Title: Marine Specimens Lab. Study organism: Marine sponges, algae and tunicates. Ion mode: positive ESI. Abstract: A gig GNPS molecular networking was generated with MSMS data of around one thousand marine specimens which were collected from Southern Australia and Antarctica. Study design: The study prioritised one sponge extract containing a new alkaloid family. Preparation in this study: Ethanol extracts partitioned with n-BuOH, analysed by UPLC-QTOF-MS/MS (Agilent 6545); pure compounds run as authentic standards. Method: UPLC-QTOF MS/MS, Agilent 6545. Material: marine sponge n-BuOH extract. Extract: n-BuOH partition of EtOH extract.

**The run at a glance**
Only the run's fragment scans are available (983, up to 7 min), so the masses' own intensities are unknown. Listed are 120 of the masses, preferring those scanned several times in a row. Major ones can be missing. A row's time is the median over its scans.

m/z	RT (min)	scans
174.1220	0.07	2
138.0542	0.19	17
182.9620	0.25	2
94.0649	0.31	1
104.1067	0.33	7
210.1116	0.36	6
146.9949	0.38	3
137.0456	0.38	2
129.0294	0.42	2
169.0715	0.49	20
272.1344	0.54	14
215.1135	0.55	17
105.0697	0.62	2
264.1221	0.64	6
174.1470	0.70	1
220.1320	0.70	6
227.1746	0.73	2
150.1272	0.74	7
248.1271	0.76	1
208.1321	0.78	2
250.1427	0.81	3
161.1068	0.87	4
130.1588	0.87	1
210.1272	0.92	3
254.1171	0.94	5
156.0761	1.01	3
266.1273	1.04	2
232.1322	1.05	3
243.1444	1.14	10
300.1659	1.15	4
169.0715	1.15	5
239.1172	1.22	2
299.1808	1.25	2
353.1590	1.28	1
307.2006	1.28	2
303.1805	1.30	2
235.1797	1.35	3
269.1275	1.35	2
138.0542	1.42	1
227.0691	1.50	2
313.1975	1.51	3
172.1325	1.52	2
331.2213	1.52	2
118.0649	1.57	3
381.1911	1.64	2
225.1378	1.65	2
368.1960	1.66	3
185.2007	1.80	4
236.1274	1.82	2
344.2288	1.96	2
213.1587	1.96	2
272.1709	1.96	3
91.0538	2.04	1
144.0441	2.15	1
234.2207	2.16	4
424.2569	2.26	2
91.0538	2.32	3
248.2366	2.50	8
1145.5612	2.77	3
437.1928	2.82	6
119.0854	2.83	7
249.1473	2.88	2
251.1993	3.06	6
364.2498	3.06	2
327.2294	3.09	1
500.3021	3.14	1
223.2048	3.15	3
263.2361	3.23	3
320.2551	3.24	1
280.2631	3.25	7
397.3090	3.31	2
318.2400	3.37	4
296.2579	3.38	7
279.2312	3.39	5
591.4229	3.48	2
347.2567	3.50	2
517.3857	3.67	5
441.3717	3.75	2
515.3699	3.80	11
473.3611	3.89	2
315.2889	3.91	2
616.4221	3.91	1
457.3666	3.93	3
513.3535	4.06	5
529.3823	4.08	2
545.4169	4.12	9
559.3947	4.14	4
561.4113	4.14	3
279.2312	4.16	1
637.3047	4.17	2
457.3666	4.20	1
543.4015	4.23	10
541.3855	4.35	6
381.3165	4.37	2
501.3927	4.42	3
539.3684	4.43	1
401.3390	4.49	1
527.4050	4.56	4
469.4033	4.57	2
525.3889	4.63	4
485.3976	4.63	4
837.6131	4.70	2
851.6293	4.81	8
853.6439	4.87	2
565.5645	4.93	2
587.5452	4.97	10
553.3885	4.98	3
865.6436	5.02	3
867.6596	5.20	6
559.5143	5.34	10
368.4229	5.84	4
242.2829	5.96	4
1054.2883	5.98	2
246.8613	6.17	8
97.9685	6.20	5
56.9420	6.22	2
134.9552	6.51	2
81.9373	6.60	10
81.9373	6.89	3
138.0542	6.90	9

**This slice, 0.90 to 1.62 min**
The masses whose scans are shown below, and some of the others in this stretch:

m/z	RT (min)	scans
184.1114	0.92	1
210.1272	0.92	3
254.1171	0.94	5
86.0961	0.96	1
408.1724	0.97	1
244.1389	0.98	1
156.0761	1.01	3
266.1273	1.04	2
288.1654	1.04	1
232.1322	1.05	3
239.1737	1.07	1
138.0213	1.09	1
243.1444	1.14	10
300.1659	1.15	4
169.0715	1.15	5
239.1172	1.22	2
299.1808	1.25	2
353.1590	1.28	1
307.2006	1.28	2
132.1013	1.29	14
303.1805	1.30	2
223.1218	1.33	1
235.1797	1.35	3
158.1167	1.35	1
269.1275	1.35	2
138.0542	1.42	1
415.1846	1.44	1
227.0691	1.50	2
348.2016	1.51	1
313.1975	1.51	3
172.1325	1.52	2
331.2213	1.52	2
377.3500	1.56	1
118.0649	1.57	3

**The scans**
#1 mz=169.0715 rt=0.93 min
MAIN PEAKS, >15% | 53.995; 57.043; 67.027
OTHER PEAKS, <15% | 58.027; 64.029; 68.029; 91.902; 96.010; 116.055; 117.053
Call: Tentative composition C6H9N4O2+. This spectrum alone may not be enough to confirm it. Much of the strong signal is not assigned to this ion.

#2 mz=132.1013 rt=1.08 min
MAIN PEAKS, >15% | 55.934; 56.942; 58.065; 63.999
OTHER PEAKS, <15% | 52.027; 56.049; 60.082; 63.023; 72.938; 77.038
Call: C6H14NO2+; most likely C6H13NO2 as [M+H]+. No structure assigned. Confidence 0.71. Class: Carboxylic acids and derivatives.
Peaks: 63.023 = C5H3+ | 60.082 = C3H10N+ | 58.065 = C3H8N+ | 56.049 = C3H6N+

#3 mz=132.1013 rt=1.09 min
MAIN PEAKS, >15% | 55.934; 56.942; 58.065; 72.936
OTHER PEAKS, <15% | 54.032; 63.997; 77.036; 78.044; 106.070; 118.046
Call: C6H14NO2+; most likely C6H13NO2 as [M+H]+. No structure assigned. Confidence 0.72. Class: Carboxylic acids and derivatives.
Peaks: 58.065 = C3H8N+

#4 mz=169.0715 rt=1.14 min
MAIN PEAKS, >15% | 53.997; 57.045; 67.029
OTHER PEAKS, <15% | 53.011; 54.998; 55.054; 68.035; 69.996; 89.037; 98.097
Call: The ion is C6H9N4O2+. Confidence 1.00.
Peaks: 67.029 = C3H3N2+ | 57.045 = C2H5N2+ | 55.054 = C4H7+ | 53.997 = C2NO+

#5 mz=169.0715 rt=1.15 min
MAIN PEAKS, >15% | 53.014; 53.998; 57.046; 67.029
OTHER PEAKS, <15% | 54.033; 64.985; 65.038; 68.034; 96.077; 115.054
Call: The ion is C6H9N4O2+. Confidence 1.00.
Peaks: 67.029 = C3H3N2+ | 57.046 = C2H5N2+ | 54.033 = C3H4N+ | 53.998 = C2NO+ | 53.014 = C2HN2+

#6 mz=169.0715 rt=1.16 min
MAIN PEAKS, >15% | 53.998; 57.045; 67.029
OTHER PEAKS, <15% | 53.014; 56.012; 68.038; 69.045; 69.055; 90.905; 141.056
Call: The ion is C6H9N4O2+. Confidence 1.00.
Peaks: 69.045 = C3H5N2+ | 67.029 = C3H3N2+ | 57.045 = C2H5N2+ | 56.012 = C2H2NO+ | 53.998 = C2NO+ | 53.014 = C2HN2+

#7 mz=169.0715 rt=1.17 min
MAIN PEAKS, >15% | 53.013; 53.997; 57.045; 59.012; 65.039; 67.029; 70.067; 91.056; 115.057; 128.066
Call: Tentative composition C6H9N4O2+. Confidence 0.64.
Peaks: 70.067 = C4H8N+ | 67.029 = C3H3N2+ | 59.012 = C2H3O2+ | 57.045 = C2H5N2+ | 53.997 = C2NO+ | 53.013 = C2HN2+

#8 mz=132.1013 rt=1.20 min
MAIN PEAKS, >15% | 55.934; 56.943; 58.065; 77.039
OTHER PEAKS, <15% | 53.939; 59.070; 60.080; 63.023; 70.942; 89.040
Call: The ion is C6H14NO2+. Confidence 1.00. Class: Carboxylic acids and derivatives.
Peaks: 63.023 = C5H3+ | 60.080 = C3H10N+ | 58.065 = C3H8N+

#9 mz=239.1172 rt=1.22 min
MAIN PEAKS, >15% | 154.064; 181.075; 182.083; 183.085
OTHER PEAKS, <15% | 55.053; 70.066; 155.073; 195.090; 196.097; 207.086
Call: [M+H]+ of C15H14N2O; best candidate, uncertain: 4-(5H-pyrido[4,3-b]indol-7-yl)butan-2-one, CC(=O)CCc1ccc2c(c1)[nH]c1ccncc12. Confidence 0.54. Class: Indoles and derivatives.
Peaks: 195.090 = C13H11N2+ | 181.075 = C12H9N2+ | 154.064 = C11H8N+ | 70.066 = C4H8N+ | 55.053 = C4H7+
Candidates for C15H14N2O [M+H]+, with the chance of each: 4-(5H-pyrido[4,3-b]indol-7-yl)butan-2-one, CC(=O)CCc1ccc2c(c1)[nH]c1ccncc12, p=54% | other, p=46%

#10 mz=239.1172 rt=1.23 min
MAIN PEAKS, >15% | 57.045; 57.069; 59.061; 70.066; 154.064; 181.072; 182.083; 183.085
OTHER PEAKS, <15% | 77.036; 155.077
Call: C15H15N2O+; most likely C15H14N2O as [M+H]+. No structure assigned. Confidence 0.84.
Peaks: 154.064 = C11H8N+ | 70.066 = C4H8N+ | 59.061 = C2H7N2+ | 57.069 = C4H9+ | 57.045 = C2H5N2+

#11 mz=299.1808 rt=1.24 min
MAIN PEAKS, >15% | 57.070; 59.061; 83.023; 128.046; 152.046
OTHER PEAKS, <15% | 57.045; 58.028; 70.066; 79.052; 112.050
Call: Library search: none. No formula scored well. Fragments with one fitting formula: 83.023 C3H3N2O+, 70.066 C4H8N+, 59.061 C2H7N2+, 58.028 C2H4NO+, 57.070 C4H9+, 57.045 C2H5N2+.

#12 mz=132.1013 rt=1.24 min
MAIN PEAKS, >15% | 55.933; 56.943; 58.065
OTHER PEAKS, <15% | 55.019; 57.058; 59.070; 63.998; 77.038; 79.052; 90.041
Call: C6H14NO2+; most likely C6H13NO2 as [M+H]+. No structure assigned. Confidence 0.72. Class: Carboxylic acids and derivatives.
Peaks: 58.065 = C3H8N+ | 55.019 = C3H3O+

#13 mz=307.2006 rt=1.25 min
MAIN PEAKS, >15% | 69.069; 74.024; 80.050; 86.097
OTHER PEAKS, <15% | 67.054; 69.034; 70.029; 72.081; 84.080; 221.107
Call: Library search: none. Ranked ion formulas (unconfirmed): C17H27N2O3+, score 0.58. If right, neutral C17H26N2O3, [M+H]+. Assuming C17H27N2O3+: peaks explained: 86.097 C5H12N+, 84.080 C5H10N+, 80.050 C5H6N+, 74.024 C2H4NO2+, 72.081 C4H10N+, 70.029 C3H4NO+, 69.069 C5H9+, 69.034 C4H5O+, 67.054 C5H7+.

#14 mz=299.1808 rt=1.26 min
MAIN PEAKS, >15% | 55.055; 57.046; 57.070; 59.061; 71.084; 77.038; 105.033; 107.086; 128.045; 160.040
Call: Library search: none. No formula scored well. Fragments with one fitting formula: 107.086 C8H11+, 77.038 C6H5+, 71.084 C5H11+, 59.061 C2H7N2+, 57.070 C4H9+, 55.055 C4H7+.

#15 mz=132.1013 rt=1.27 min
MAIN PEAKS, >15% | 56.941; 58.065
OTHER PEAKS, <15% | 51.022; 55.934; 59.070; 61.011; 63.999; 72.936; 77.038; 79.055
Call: C6H14NO2+; most likely C6H13NO2 as [M+H]+. No structure assigned. Confidence 0.71. Class: Carboxylic acids and derivatives.
Peaks: 79.055 = C6H7+ | 58.065 = C3H8N+ | 51.022 = C4H3+

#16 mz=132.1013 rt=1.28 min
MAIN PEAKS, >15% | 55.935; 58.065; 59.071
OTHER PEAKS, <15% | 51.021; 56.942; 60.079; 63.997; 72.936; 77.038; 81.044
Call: C6H14NO2+; most likely C6H13NO2 as [M+H]+. No structure assigned. Confidence 0.71. Class: Carboxylic acids and derivatives.
Peaks: 60.079 = C3H10N+ | 58.065 = C3H8N+

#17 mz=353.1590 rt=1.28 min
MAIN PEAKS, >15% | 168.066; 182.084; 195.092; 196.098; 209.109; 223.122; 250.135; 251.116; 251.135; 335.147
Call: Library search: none. No formula scored well.

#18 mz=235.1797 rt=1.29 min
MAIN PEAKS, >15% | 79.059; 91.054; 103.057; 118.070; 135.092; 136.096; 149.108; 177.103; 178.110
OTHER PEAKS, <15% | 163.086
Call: Tentative composition C14H23N2O+. Confidence 0.60.
Peaks: 177.103 = C10H13N2O+ | 163.086 = C9H11N2O+ | 149.108 = C9H13N2+ | 135.092 = C8H11N2+ | 91.054 = C7H7+

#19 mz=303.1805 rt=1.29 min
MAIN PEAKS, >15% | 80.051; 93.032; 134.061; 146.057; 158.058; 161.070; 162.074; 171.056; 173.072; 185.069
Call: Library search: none. Ranked ion formulas (unconfirmed): C16H23N4O2+, score 0.17.

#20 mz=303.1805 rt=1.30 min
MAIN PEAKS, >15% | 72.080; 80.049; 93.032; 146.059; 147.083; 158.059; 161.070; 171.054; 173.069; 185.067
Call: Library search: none. Ranked ion formulas (unconfirmed): C16H23N4O2+, score 0.16. Fragments with one fitting formula: 72.080 C4H10N+.

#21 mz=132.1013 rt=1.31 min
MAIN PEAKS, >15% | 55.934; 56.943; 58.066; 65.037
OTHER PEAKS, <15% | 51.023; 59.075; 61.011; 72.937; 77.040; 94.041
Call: C6H14NO2+; most likely C6H13NO2 as [M+H]+. No structure assigned. Confidence 0.70. Class: Carboxylic acids and derivatives.
Peaks: 65.037 = C5H5+ | 58.066 = C3H8N+ | 51.023 = C4H3+

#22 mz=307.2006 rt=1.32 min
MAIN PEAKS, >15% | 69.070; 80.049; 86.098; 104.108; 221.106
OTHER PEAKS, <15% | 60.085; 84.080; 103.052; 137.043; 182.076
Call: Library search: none. No formula scored well. Fragments with one fitting formula: 104.108 C5H14NO+, 84.080 C5H10N+, 69.070 C5H9+.

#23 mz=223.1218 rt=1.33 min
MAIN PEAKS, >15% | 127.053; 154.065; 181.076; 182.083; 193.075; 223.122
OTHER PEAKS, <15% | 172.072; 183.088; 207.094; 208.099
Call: C15H15N2+; most likely C15H14N2 as [M+H]+. No structure assigned. Confidence 0.86.
Peaks: 223.122 = C15H15N2+ (precursor) | 193.075 = C13H9N2+ | 181.076 = C12H9N2+ | 154.065 = C11H8N+ | 127.053 = C10H7+

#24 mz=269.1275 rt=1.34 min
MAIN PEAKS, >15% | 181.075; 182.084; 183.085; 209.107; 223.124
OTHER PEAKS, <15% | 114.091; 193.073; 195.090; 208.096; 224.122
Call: C16H17N2O2+; most likely C16H16N2O2 as [M+H]+. No structure assigned. Confidence 0.97.
Peaks: 223.124 = C15H15N2+ | 209.107 = C14H13N2+ | 195.090 = C13H11N2+ | 181.075 = C12H9N2+ | 114.091 = C6H12NO+

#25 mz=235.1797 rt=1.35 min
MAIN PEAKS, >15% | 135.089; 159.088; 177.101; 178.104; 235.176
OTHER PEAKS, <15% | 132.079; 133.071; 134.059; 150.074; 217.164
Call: Tentative composition C14H23N2O+. Confidence 0.69.
Peaks: 177.101 = C10H13N2O+ | 134.059 = C8H8NO+

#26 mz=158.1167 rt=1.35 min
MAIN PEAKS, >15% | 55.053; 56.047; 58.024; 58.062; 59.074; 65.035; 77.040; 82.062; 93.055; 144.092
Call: C8H16NO2+; most likely C8H15NO2 as [M+H]+. No structure assigned. Much of the strong signal is not assigned to this ion.

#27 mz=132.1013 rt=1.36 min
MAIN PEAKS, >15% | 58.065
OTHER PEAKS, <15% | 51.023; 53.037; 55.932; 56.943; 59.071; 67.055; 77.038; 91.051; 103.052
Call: The ion is C6H14NO2+. Confidence 1.00. Class: Carboxylic acids and derivatives.
Peaks: 67.055 = C5H7+ | 58.065 = C3H8N+ | 53.037 = C4H5+ | 51.023 = C4H3+

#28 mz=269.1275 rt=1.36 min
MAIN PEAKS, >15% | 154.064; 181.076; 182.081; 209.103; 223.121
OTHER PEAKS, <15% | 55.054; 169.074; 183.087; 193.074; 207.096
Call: Tentative composition C16H17N2O2+. Much of the strong signal is not assigned to this ion.

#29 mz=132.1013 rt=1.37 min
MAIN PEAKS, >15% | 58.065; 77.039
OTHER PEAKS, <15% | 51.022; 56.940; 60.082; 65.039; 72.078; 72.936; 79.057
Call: The ion is C6H14NO2+. This scan alone may not settle the call. Confidence 0.98.
Peaks: 65.039 = C5H5+ | 60.082 = C3H10N+ | 58.065 = C3H8N+ | 51.022 = C4H3+

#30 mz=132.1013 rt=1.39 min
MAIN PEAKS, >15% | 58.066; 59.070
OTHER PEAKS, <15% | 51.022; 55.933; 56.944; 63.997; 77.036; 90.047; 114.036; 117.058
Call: The ion is C6H14NO2+. Confidence 1.00. Class: Carboxylic acids and derivatives.
Peaks: 58.066 = C3H8N+ | 51.022 = C4H3+

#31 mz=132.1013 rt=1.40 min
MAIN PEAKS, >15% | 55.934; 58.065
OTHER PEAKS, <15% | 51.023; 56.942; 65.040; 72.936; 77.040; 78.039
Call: C6H14NO2+; most likely C6H13NO2 as [M+H]+. No structure assigned. Confidence 0.70. Class: Carboxylic acids and derivatives.
Peaks: 65.040 = C5H5+ | 58.065 = C3H8N+ | 51.023 = C4H3+

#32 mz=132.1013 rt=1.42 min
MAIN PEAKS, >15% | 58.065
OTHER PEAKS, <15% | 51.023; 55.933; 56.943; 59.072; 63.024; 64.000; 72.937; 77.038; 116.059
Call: C6H14NO2+; most likely C6H13NO2 as [M+H]+. No structure assigned. Confidence 0.71. Class: Carboxylic acids and derivatives.
Peaks: 63.024 = C5H3+ | 58.065 = C3H8N+ | 51.023 = C4H3+

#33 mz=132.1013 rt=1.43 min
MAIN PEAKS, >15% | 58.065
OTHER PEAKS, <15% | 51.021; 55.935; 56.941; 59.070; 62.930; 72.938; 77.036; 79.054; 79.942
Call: C6H14NO2+; most likely C6H13NO2 as [M+H]+. No structure assigned. Confidence 0.70. Class: Carboxylic acids and derivatives.
Peaks: 79.054 = C6H7+ | 58.065 = C3H8N+

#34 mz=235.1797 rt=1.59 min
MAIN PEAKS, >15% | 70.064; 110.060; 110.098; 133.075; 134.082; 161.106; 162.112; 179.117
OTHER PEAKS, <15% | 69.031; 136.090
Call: Tentative composition C14H23N2O+. Confidence 0.68.
Peaks: 179.117 = C10H15N2O+ | 161.106 = C10H13N2+ | 133.075 = C8H9N2+ | 110.060 = C6H8NO+ | 70.064 = C4H8N+

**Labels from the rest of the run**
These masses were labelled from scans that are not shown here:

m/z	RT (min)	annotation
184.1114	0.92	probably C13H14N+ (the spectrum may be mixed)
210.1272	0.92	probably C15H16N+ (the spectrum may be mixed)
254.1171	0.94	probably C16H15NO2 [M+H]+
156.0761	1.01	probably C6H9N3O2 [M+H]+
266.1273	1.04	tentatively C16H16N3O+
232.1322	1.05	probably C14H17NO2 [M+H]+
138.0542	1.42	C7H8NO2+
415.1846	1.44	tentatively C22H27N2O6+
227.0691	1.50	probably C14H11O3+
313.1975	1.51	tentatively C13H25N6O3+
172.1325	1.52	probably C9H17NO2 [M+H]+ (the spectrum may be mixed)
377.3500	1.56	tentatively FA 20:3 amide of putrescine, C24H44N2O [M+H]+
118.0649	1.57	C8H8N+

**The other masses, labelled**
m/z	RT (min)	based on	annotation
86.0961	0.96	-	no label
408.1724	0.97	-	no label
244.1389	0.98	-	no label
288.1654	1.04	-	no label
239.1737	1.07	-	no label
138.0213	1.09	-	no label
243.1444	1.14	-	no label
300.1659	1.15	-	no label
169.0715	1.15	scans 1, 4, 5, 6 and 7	tentatively C6H9N4O2+ (the spectrum may be mixed)
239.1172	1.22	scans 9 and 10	tentatively 4-(5H-pyrido[4,3-b]indol-7-yl)butan-2-one, C15H14N2O [M+H]+
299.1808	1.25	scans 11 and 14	no label
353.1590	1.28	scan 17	no label
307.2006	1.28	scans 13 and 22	no label
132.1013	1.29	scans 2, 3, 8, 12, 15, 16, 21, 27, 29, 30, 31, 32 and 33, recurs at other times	probably C6H13NO2 [M+H]+ (perhaps background, or a peak's tail)
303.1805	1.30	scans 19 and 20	no label
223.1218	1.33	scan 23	probably C15H14N2 [M+H]+
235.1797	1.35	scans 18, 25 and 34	tentatively C14H23N2O+
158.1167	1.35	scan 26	probably C8H15NO2 [M+H]+ (the spectrum may be mixed)
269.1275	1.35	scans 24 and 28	probably C16H16N2O2 [M+H]+
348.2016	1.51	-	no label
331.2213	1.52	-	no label